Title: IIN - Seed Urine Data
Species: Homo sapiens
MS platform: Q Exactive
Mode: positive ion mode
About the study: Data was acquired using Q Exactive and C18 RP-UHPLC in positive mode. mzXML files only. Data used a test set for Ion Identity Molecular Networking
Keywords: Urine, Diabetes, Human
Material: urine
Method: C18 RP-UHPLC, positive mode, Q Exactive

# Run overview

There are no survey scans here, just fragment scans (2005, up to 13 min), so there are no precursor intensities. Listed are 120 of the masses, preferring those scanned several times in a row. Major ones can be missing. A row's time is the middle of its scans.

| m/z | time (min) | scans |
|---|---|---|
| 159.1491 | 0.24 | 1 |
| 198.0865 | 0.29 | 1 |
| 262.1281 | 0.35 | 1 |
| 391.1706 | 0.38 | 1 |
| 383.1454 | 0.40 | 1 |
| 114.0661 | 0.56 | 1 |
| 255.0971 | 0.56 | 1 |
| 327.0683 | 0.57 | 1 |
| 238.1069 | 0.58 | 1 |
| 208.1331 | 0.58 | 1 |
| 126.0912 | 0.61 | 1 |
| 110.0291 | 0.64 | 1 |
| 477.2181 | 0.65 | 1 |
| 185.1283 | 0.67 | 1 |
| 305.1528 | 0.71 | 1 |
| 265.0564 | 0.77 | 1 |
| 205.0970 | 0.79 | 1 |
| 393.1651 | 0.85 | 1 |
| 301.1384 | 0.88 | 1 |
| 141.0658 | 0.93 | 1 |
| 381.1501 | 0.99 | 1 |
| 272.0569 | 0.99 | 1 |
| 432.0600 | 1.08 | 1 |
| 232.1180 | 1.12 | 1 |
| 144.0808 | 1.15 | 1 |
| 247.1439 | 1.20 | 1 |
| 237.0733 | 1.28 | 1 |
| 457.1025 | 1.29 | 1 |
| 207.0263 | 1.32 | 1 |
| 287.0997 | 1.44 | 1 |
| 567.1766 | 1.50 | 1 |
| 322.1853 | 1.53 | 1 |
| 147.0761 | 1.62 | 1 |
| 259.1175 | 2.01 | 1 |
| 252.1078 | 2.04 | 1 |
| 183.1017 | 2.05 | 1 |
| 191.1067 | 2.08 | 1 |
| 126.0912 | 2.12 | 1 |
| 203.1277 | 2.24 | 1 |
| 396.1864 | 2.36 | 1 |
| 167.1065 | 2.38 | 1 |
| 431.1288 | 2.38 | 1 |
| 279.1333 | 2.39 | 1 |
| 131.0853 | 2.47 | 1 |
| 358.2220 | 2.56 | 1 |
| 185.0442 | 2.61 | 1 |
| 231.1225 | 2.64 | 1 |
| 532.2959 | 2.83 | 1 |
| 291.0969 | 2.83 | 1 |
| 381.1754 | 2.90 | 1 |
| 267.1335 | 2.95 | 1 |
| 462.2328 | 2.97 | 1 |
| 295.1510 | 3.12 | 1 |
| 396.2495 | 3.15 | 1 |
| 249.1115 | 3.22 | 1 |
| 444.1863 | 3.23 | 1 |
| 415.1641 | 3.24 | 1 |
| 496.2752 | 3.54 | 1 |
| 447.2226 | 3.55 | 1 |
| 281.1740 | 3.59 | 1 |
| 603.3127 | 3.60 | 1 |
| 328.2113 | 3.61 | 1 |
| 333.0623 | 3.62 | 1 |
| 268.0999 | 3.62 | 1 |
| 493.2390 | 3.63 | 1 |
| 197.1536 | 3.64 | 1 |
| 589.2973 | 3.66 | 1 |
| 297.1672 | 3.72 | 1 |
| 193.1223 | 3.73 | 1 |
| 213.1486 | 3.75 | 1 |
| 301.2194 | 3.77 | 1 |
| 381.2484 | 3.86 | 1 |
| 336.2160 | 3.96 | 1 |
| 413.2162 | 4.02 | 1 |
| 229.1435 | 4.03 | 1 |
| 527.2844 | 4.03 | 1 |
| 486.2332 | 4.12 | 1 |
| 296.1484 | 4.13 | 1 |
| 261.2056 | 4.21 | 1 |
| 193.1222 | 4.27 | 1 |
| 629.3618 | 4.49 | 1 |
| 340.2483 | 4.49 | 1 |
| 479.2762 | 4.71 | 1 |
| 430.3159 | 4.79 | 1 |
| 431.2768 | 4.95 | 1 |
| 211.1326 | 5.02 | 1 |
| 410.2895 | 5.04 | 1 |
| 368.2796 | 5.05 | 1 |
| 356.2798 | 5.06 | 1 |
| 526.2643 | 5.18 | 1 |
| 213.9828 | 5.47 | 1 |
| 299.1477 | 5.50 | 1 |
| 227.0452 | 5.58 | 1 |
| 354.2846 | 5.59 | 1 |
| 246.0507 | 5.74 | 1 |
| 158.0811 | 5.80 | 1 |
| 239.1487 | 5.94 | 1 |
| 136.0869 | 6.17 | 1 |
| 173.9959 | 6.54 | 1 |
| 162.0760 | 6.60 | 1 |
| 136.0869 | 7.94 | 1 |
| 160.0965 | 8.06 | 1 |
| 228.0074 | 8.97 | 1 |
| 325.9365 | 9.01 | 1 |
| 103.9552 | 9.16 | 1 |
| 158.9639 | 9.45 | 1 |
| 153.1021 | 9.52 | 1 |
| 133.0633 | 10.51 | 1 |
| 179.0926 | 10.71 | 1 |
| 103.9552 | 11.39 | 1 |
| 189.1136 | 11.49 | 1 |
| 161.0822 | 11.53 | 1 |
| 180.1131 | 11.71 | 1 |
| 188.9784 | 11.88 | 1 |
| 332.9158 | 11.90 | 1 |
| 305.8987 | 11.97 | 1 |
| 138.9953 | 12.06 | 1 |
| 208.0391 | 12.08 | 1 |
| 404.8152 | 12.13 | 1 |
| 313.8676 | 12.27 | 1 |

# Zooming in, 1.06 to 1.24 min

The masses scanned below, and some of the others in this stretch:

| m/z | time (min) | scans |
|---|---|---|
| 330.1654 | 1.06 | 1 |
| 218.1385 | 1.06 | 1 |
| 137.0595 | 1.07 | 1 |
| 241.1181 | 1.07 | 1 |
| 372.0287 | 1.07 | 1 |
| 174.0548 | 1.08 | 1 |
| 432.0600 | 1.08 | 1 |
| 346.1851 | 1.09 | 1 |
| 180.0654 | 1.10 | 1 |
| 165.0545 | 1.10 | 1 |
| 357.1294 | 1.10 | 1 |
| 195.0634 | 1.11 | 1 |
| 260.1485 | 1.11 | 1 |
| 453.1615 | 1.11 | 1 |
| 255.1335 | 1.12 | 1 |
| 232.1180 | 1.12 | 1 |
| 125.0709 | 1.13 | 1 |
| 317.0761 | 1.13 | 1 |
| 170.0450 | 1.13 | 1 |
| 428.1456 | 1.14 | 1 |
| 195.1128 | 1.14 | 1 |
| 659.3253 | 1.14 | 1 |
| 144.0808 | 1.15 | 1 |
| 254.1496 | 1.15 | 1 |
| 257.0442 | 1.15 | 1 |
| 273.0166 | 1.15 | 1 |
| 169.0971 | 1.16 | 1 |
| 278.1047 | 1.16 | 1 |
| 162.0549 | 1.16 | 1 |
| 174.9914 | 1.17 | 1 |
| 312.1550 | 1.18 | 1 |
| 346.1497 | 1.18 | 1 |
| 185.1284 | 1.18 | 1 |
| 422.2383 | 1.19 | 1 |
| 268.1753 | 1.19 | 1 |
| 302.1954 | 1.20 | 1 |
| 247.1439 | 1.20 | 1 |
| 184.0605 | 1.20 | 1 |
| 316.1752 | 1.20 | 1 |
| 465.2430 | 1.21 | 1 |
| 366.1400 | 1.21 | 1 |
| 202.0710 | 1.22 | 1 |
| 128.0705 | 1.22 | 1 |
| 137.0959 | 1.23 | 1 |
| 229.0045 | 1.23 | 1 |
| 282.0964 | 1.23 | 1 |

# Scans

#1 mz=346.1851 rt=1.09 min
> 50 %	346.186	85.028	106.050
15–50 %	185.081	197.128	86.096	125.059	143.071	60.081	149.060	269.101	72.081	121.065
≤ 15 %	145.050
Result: Tentative composition C16H28NO7+. Confidence 0.58.
Assigned peaks:
- 346.186 = precursor
- 185.081 = C9H13O4+ (C7H15NO3 lost)
- 149.060 = C9H9O2+
- 145.050 = C6H9O4+
- 143.071 = C7H11O3+
- 125.059 = C7H9O2+
- 121.065 = C8H9O+
- 106.050 = C3H8NO3+
- 86.096 = C5H12N+
- 85.028 = C4H5O2+
- 72.081 = C4H10N+
- 60.081 = C3H10N+

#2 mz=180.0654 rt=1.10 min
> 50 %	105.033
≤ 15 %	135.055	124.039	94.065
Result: Composition C9H10NO3+; not identified further. Confidence 1.00.
Assigned peaks:
- 124.039 = C6H6NO2+ (C3H4O lost)
- 105.033 = C7H5O+ (C2H5NO2 lost)
- 94.065 = C6H8N+ (C3H2O3 lost)

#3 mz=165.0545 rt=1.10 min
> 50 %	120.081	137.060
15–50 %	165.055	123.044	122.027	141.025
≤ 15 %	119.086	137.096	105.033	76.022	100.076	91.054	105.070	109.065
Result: Precursor loses CO to 137.060, C2H2O to 123.044, C2H4O2 to 105.033. Small ions: 137.060 C8H9O2+, 123.044 C7H7O2+, 109.065 C7H9O+, 105.070 C8H9+, 100.076 C5H10NO+, 91.054 C7H7+.

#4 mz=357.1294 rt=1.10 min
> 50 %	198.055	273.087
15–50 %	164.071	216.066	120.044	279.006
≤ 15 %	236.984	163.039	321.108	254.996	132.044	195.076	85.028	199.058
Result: Likely calcium adduct ion: CaC11H27NO9+. Confidence 0.52.

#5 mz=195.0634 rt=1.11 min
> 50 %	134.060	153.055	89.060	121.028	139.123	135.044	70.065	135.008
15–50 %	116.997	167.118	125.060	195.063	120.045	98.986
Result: Small ions: 153.055 C8H9O3+, 125.060 C7H9O2+, 89.060 C4H9O2+. Commonly read as 89.060 (polyethylene glycol unit), though other structures fit.

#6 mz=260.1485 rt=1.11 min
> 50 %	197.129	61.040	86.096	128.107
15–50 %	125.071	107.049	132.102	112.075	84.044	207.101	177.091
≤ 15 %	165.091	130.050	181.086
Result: Likely formula C12H21NO5 ([M+H]+, ion C12H22NO5+). This scan alone may not settle the call. Confidence 0.75.
Assigned peaks:
- 207.101 = C12H15O3+ (2 H2O + NH3 lost)
- 181.086 = C10H13O3+
- 177.091 = C11H13O2+
- 165.091 = C10H13O2+
- 132.102 = C6H14NO2+ (C6H8O3 lost)
- 130.050 = C5H8NO3+ (C7H14O2 lost)
- 128.107 = C7H14NO+ (C5H8O4 lost)
- 112.075 = C6H10NO+ (C6H12O4 lost)
- 107.049 = C7H7O+
- 86.096 = C5H12N+ (C7H10O5 lost)
- 84.044 = C4H6NO+ (C8H16O4 lost)

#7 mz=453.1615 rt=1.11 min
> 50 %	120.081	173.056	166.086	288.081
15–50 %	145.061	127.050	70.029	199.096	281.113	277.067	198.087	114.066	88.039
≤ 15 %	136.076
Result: Likely formula C19H24N4O9 ([M+H]+, ion C19H25N4O9+). Confidence 0.99.
Structure candidates for C19H24N4O9 [M+H]+, most likely first:
- 7% NCC(=O)NC(CC(=O)O)C(=O)NC(CC(=O)O)C(=O)NC(Cc1ccccc1)C(=O)O (in silico)
- 4% NC(CC(=O)O)C(=O)NCC(=O)NC(CC(=O)O)C(=O)NC(Cc1ccccc1)C(=O)O (in silico)
- 89% none of these
Assigned peaks:
- 281.113 = C13H17N2O5+ (C6H8N2O4 lost)
- 277.067 = C9H13N2O8+ (C10H12N2O lost)
- 199.096 = C10H15O4+
- 198.087 = C8H12N3O3+
- 173.056 = C6H9N2O4+
- 166.086 = C9H12NO2+
- 145.061 = C5H9N2O3+
- 136.076 = C8H10NO+
- 127.050 = C5H7N2O2+
- 120.081 = C8H10N+
- 114.066 = C4H8N3O+
- 88.039 = C3H6NO2+
- 70.029 = C3H4NO+

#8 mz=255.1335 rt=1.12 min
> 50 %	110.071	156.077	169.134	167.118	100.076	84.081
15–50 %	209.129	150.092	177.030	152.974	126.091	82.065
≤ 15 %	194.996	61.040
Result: Likely formula C12H18N2O4 ([M+H]+, ion C12H19N2O4+). Confidence 0.80. Class: Carboxylic acids and derivatives.
Structure candidates for C12H18N2O4 [M+H]+, most likely first:
- 10% CC#CC(=O)NCCCCC(NC(C)=O)C(=O)O (in silico)
- 7% 2-acetamido-6-(5-oxo-2H-pyrrol-1-yl)hexanoic acid, CC(=O)NC(CCCCN1CC=CC1=O)C(=O)O
- 83% none of these
Assigned peaks:
- 209.129 = C11H17N2O2+ (CH2O2 lost)
- 169.134 = C9H17N2O+ (C3H2O3 lost)
- 167.118 = C9H15N2O+ (C3H4O3 lost)
- 150.092 = C9H12NO+ (C3H7NO3 lost)
- 126.091 = C7H12NO+ (C5H7NO3 lost)
- 100.076 = C5H10NO+ (C7H9NO3 lost)
- 84.081 = C5H10N+ (C7H9NO4 lost)
- 82.065 = C5H8N+ (C7H11NO4 lost)

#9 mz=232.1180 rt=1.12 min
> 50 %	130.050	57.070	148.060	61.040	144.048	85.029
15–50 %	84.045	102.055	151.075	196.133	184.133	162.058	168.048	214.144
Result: Likely formula C10H17NO5 ([M+H]+, ion C10H18NO5+). Confidence 0.98.
Structure candidates for C10H17NO5 [M+H]+, most likely first:
- 19% CC(C)CC(=O)NC(CCC(=O)O)C(=O)O
- 10% 2-(2-methylbutanoylamino)pentanedioic acid, CCC(C)C(=O)NC(CCC(=O)O)C(=O)O
- 71% none of these
Assigned peaks:
- 151.075 = C9H11O2+
- 148.060 = C5H10NO4+ (C5H8O lost)
- 130.050 = C5H8NO3+ (C5H10O2 lost)
- 102.055 = C4H8NO2+ (C6H10O3 lost)
- 85.029 = C4H5O2+ (C6H13NO3 lost)
- 84.045 = C4H6NO+ (C6H12O4 lost)
- 57.070 = C4H9+ (C6H9NO5 lost)

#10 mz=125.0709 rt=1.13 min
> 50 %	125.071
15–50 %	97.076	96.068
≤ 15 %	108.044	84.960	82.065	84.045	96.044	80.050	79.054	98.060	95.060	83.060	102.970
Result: Composition C6H9N2O+; not identified further. Confidence 1.00.
Assigned peaks:
- 125.071 = precursor
- 108.044 = C6H6NO+ (NH3 lost)
- 98.060 = C5H8NO+ (HCN lost)
- 97.076 = C5H9N2+ (CO lost)
- 96.044 = C5H6NO+ (CH3N lost)
- 95.060 = C5H7N2+ (CH2O lost)
- 84.045 = C4H6NO+ (C2H3N lost)
- 83.060 = C4H7N2+ (C2H2O lost)
- 82.065 = C5H8N+ (HNCO lost)
- 80.050 = C5H6N+ (CH3NO lost)

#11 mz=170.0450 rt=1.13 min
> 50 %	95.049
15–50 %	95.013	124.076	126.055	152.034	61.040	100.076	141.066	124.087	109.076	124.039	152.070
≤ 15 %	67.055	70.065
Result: Composition C7H8NO4+; not identified further. Confidence 0.90.
Structure candidates for C7H7NO4 [M+H]+, most likely first:
- 10% Didox, O=C(NO)c1ccc(O)c(O)c1
- 7% N-(2-furoyl)glycine, O=C(O)CNC(=O)c1ccco1
- 83% none of these
Assigned peaks:
- 152.034 = C7H6NO3+ (H2O lost)
- 126.055 = C6H8NO2+ (CO2 lost)
- 124.039 = C6H6NO2+ (CH2O2 lost)
- 95.049 = C6H7O+ (CHNO3 lost)
- 95.013 = C5H3O2+ (C2H5NO2 lost)
- 70.065 = C4H8N+ (C3O4 lost)
- 67.055 = C5H7+ (C2HNO4 lost)

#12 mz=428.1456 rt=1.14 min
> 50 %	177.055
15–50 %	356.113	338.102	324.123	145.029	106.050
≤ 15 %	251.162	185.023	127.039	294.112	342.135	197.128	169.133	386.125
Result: Small ions: 169.133 C9H17N2O+, 127.039 C6H7O3+, 106.050 C3H8NO3+.

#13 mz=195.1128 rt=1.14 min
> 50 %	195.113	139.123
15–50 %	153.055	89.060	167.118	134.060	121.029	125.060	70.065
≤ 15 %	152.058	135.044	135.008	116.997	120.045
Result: Likely formula C10H14N2O2 ([M+H]+, ion C10H15N2O2+). Confidence 0.74.
Structure candidates for C10H14N2O2 [M+H]+, most likely first:
- 11% O=C1C2CCCN2C(=O)C2CCCN12
- 89% none of these
Assigned peaks:
- 195.113 = precursor
- 167.118 = C9H15N2O+ (CO lost)
- 152.058 = C7H8N2O2+•
- 139.123 = C8H15N2+ (C2O2 lost)
- 135.044 = C8H7O2+ (C2H8N2 lost)
- 134.060 = C8H8NO+ (C2H7NO lost)
- 125.060 = C7H9O2+ (C3H6N2 lost)
- 121.029 = C7H5O2+ (C3H10N2 lost)
- 120.045 = C7H6NO+ (C3H9NO lost)
- 70.065 = C4H8N+ (C6H7NO2 lost)

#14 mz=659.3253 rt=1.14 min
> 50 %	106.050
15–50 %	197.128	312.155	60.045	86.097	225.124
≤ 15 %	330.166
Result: Tentative composition C28H47N6O12+. Confidence 0.89.
Structure candidates for C14H23N3O6 [2M+H]+, most likely first:
- 20% CC(C)CC(NC(=O)C1CCC(=O)N1)C(=O)NC(CO)C(=O)O (in silico)
- 80% none of these
Assigned peaks:
- 330.166 = C14H24N3O6+
- 312.155 = C14H22N3O5+
- 225.124 = C11H17N2O3+
- 197.128 = C10H17N2O2+
- 106.050 = C3H8NO3+
- 86.097 = C5H12N+
- 60.045 = C2H6NO+

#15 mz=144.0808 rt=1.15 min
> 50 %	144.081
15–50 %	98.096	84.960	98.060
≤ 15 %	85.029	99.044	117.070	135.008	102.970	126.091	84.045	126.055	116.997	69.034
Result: Tentative composition C10H10N+.

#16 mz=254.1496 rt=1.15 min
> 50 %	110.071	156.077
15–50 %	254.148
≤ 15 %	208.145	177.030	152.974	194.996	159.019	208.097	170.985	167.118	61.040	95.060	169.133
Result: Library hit: C(C)CCCC(=O)NC(Cc1c[nH]cn1)C(=O)O; C12H19N3O3; [M+H]+.
Assigned peaks:
- 254.148 = precursor
- 208.145 = C11H18N3O+ (CH2O2 lost)
- 208.097 = C11H14NO3+ (CH6N2 lost)
- 169.133 = C9H17N2O+ (C3H3NO2 lost)
- 167.118 = C9H15N2O+ (C3H5NO2 lost)
- 156.077 = C6H10N3O2+ (piece *NC(Cc1c[nH]cn1)C(=O)O)
- 110.071 = C5H8N3+ histidine immonium
- 95.060 = C5H7N2+ (C7H13NO3 lost)

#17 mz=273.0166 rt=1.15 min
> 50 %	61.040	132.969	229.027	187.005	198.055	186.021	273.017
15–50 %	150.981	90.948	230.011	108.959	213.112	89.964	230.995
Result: Likely iron adduct ion: FeC8H13N2O5+. Confidence 0.85.

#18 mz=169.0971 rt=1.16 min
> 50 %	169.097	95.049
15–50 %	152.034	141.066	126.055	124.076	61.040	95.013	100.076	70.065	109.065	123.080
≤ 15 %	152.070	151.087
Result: Likely formula C8H12N2O2 ([M+H]+, ion C8H13N2O2+). Confidence 0.80.
Assigned peaks:
- 169.097 = precursor
- 152.070 = C8H10NO2+ (NH3 lost)
- 151.087 = C8H11N2O+ (H2O lost)
- 141.066 = C6H9N2O2+ (C2H4 lost)
- 126.055 = C6H8NO2+ (C2H5N lost)
- 124.076 = C7H10NO+ (CH3NO lost)
- 109.065 = C7H9O+ (CH4N2O lost)
- 100.076 = C5H10NO+ (C3H3NO lost)
- 95.049 = C6H7O+ (C2H6N2O lost)
- 95.013 = C5H3O2+ (C3H10N2 lost)
- 70.065 = C4H8N+ (C4H5NO2 lost)

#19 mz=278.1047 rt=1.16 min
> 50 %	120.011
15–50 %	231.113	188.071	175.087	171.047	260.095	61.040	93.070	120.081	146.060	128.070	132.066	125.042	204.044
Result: Tentative composition C11H20NO5S+. Confidence 0.61.
Assigned peaks:
- 260.095 = C11H18NO4S+ (H2O lost)
- 188.071 = C11H10NO2+
- 171.047 = C8H11O2S+ (C3H9NO3 lost)
- 146.060 = C9H8NO+
- 132.066 = C5H10NO3+ (C6H10O2S lost)
- 128.070 = C6H10NO2+ (C5H10O3S lost)
- 125.042 = C7H9S+ (C4H11NO5 lost)
- 120.081 = C8H10N+
- 120.011 = C3H6NO2S+ (C8H14O3 lost)
- 93.070 = C7H9+ (C4H11NO5S lost)

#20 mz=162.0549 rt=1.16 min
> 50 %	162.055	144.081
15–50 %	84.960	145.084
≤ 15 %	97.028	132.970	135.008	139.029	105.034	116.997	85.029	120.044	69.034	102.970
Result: Composition C9H8NO2+; not identified further. This scan alone may not settle the call. Much of the strong signal is not assigned to this ion.

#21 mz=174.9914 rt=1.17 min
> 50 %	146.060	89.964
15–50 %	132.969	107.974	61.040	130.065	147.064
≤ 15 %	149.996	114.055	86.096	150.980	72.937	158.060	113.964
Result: Likely inorganic or metal-containing ion. This scan alone may not settle the call. Confidence 0.78.

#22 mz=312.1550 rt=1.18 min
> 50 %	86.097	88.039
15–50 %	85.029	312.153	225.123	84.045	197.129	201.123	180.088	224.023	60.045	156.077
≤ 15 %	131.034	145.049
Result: Tentative composition C14H22N3O5+. Another ion of the same compound would help confirm this. Confidence 0.75.
Assigned peaks:
- 312.153 = precursor
- 225.123 = C11H17N2O3+ (C3H5NO2 lost)
- 201.123 = C9H17N2O3+ (C5H5NO2 lost)
- 197.129 = C10H17N2O2+ (C4H5NO3 lost)
- 156.077 = C6H10N3O2+ (C8H12O3 lost)
- 145.049 = C6H9O4+ (C8H13N3O lost)
- 131.034 = C5H7O4+ (C9H15N3O lost)
- 88.039 = C3H6NO2+
- 86.097 = C5H12N+
- 85.029 = C4H5O2+
- 84.045 = C4H6NO+
- 60.045 = C2H6NO+

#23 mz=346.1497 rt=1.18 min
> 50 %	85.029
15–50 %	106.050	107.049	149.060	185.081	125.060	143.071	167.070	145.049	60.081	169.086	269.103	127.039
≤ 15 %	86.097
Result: Composition C15H24NO8+; not identified further. Confidence 0.98.
Assigned peaks:
- 185.081 = C9H13O4+ (C6H11NO4 lost)
- 169.086 = C9H13O3+ (C6H11NO5 lost)
- 167.070 = C9H11O3+ (C6H13NO5 lost)
- 149.060 = C9H9O2+ (C6H15NO6 lost)
- 145.049 = C6H9O4+
- 143.071 = C7H11O3+
- 127.039 = C6H7O3+
- 125.060 = C7H9O2+
- 107.049 = C7H7O+
- 85.029 = C4H5O2+

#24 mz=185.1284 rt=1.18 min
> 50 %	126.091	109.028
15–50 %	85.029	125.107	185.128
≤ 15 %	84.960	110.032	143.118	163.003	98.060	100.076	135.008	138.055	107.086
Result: Tentatively N-[3-(2-oxopyrrolidin-1-yl)propyl]acetamide, CC(=O)NCCCN1CCCC1=O or a related isomer (C9H16N2O2, [M+H]+). Confidence 0.50.
Structure candidates for C9H16N2O2 [M+H]+, most likely first:
- 48% N-[3-(2-oxopyrrolidin-1-yl)propyl]acetamide, CC(=O)NCCCN1CCCC1=O
- 52% none of these
Assigned peaks:
- 185.128 = precursor
- 143.118 = C7H15N2O+ (C2H2O lost)
- 126.091 = C7H12NO+ (C2H5NO lost)
- 125.107 = C7H13N2+ (C2H4O2 lost)
- 107.086 = C8H11+ (CH6N2O2 lost)
- 100.076 = C5H10NO+ (C4H7NO lost)
- 98.060 = C5H8NO+ (C4H9NO lost)
- 85.029 = C4H5O2+ (C5H12N2 lost)

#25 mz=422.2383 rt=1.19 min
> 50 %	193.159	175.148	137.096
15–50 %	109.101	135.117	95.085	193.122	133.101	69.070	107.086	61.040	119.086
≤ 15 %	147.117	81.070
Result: Likely formula C19H32O9 ([M+NH4]+, ion C19H36NO9+). Confidence 0.82.
Assigned peaks:
- 193.159 = C13H21O+
- 193.122 = C12H17O2+
- 175.148 = C13H19+
- 147.117 = C11H15+
- 137.096 = C9H13O+
- 135.117 = C10H15+
- 133.101 = C10H13+
- 119.086 = C9H11+
- 109.101 = C8H13+
- 107.086 = C8H11+
- 95.085 = C7H11+
- 81.070 = C6H9+
- 69.070 = C5H9+

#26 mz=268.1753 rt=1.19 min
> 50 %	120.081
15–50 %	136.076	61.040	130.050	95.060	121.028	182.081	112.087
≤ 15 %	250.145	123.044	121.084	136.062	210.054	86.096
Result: Small ions: 136.062 C5H6N5+, 112.087 C5H10N3+, 95.060 C5H7N2+, 86.096 C5H12N+.

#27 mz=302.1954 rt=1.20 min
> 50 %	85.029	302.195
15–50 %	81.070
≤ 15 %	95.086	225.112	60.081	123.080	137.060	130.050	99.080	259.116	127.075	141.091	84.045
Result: Lipid: CAR 8:1;O (C15H27NO5, [M+H]+).
Assigned peaks:
- 302.195 = precursor
- 225.112 = C12H17O4+
- 141.091 = C8H13O2+ (C7H15NO3 lost)
- 137.060 = C8H9O2+
- 130.050 = C5H8NO3+ (C10H20O2 lost)
- 127.075 = C7H11O2+ (C8H17NO3 lost)
- 123.080 = C8H11O+ (C7H17NO4 lost)
- 99.080 = C6H11O+
- 95.086 = C7H11+
- 85.029 = C4H5O2+
- 84.045 = C4H6NO+
- 81.070 = C6H9+
- 60.081 = C3H10N+

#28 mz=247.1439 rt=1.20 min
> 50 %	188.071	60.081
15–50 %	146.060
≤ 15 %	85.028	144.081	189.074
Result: Level 2: Hypaphorine | C14H18N2O2 | [M+H]+ | C[N+](C)(C)C(Cc1c[nH]c2ccccc12)C(=O)[O-].
Assigned peaks:
- 188.071 = C11H10NO2+ (C3H9N lost)
- 146.060 = C9H8NO+ (C5H11NO lost)
- 144.081 = C10H10N+ (C4H9NO2 lost)
- 60.081 = C3H10N+ protonated trimethylamine

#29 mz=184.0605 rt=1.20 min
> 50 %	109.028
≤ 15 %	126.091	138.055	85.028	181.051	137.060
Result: Composition C8H10NO4+; not identified further. Confidence 1.00.
Assigned peaks:
- 138.055 = C7H8NO2+ (CH2O2 lost)
- 109.028 = C6H5O2+ (C2H5NO2 lost)
- 85.028 = C4H5O2+ (C4H5NO2 lost)

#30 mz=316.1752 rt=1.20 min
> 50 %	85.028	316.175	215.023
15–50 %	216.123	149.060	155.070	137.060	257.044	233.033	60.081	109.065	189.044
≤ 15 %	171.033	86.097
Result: [M+H]+ of CAR 8:2;O2, C15H25NO6 (rule-based lipid annotation).
Assigned peaks:
- 316.175 = precursor
- 216.123 = C10H18NO4+ (C5H8O2 lost)
- 155.070 = C8H11O3+ (C7H15NO3 lost)
- 149.060 = C9H9O2+
- 137.060 = C8H9O2+ (C7H17NO4 lost)
- 109.065 = C7H9O+
- 86.097 = C5H12N+
- 85.028 = C4H5O2+
- 60.081 = C3H10N+

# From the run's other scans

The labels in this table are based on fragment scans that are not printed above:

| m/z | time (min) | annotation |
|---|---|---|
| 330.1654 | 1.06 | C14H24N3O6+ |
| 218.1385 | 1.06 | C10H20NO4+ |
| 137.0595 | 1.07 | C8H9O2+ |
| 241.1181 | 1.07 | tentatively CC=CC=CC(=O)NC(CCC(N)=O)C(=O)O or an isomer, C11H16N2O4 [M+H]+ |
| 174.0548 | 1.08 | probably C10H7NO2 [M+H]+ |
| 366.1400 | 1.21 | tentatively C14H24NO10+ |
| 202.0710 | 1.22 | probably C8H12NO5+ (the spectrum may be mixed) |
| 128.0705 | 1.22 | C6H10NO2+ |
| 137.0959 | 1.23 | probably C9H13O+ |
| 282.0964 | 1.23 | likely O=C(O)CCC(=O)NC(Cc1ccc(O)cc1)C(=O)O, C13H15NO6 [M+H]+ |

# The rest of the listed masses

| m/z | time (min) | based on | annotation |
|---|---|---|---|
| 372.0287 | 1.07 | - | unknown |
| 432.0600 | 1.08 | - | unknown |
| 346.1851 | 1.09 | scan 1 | tentatively C16H28NO7+ |
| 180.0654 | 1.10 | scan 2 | C9H10NO3+ |
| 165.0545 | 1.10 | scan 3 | unknown |
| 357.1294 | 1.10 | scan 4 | probably a calcium adduct ion |
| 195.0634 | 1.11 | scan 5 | unknown |
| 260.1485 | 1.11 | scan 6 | probably C12H21NO5 [M+H]+ |
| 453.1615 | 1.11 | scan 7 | probably C19H24N4O9 [M+H]+ |
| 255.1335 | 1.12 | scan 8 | probably C12H18N2O4 [M+H]+ |
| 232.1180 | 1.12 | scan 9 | probably C10H17NO5 [M+H]+ |
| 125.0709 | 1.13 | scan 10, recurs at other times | C6H9N2O+ (perhaps background, or a peak's tail) |
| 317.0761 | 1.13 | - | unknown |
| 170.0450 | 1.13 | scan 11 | C7H8NO4+ |
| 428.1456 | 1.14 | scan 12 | unknown |
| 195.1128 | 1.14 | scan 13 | probably C10H14N2O2 [M+H]+ |
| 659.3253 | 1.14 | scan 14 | tentatively C28H47N6O12+ |
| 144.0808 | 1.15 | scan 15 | tentatively C10H10N+ |
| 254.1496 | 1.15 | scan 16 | putatively CCCCCC(=O)NC(Cc1c[nH]cn1)C(=O)O, C12H19N3O3 [M+H]+ |
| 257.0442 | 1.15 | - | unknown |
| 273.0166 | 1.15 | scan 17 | probably an iron adduct ion |
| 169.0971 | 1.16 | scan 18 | probably C8H12N2O2 [M+H]+ |
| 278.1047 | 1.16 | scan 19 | tentatively C11H20NO5S+ |
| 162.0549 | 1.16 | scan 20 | probably C9H8NO2+ (the spectrum may be mixed) |
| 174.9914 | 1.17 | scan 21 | probably an inorganic or metal-containing ion |
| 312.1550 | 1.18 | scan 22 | tentatively C14H22N3O5+ |
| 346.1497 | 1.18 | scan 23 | C15H24NO8+ |
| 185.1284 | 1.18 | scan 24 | tentatively N-[3-(2-oxopyrrolidin-1-yl)propyl]acetamide or an isomer, C9H16N2O2 [M+H]+ |
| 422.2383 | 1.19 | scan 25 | probably C19H32O9 [M+NH4]+ |
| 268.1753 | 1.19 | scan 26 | unknown |
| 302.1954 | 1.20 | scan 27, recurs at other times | CAR 8:1;O, C15H27NO5 [M+H]+ (perhaps background, or a peak's tail) |
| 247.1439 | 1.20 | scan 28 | putatively Hypaphorine, C14H18N2O2 [M+H]+ |
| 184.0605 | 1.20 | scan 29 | C8H10NO4+ |
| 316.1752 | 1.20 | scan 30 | CAR 8:2;O2, C15H25NO6 [M+H]+ |
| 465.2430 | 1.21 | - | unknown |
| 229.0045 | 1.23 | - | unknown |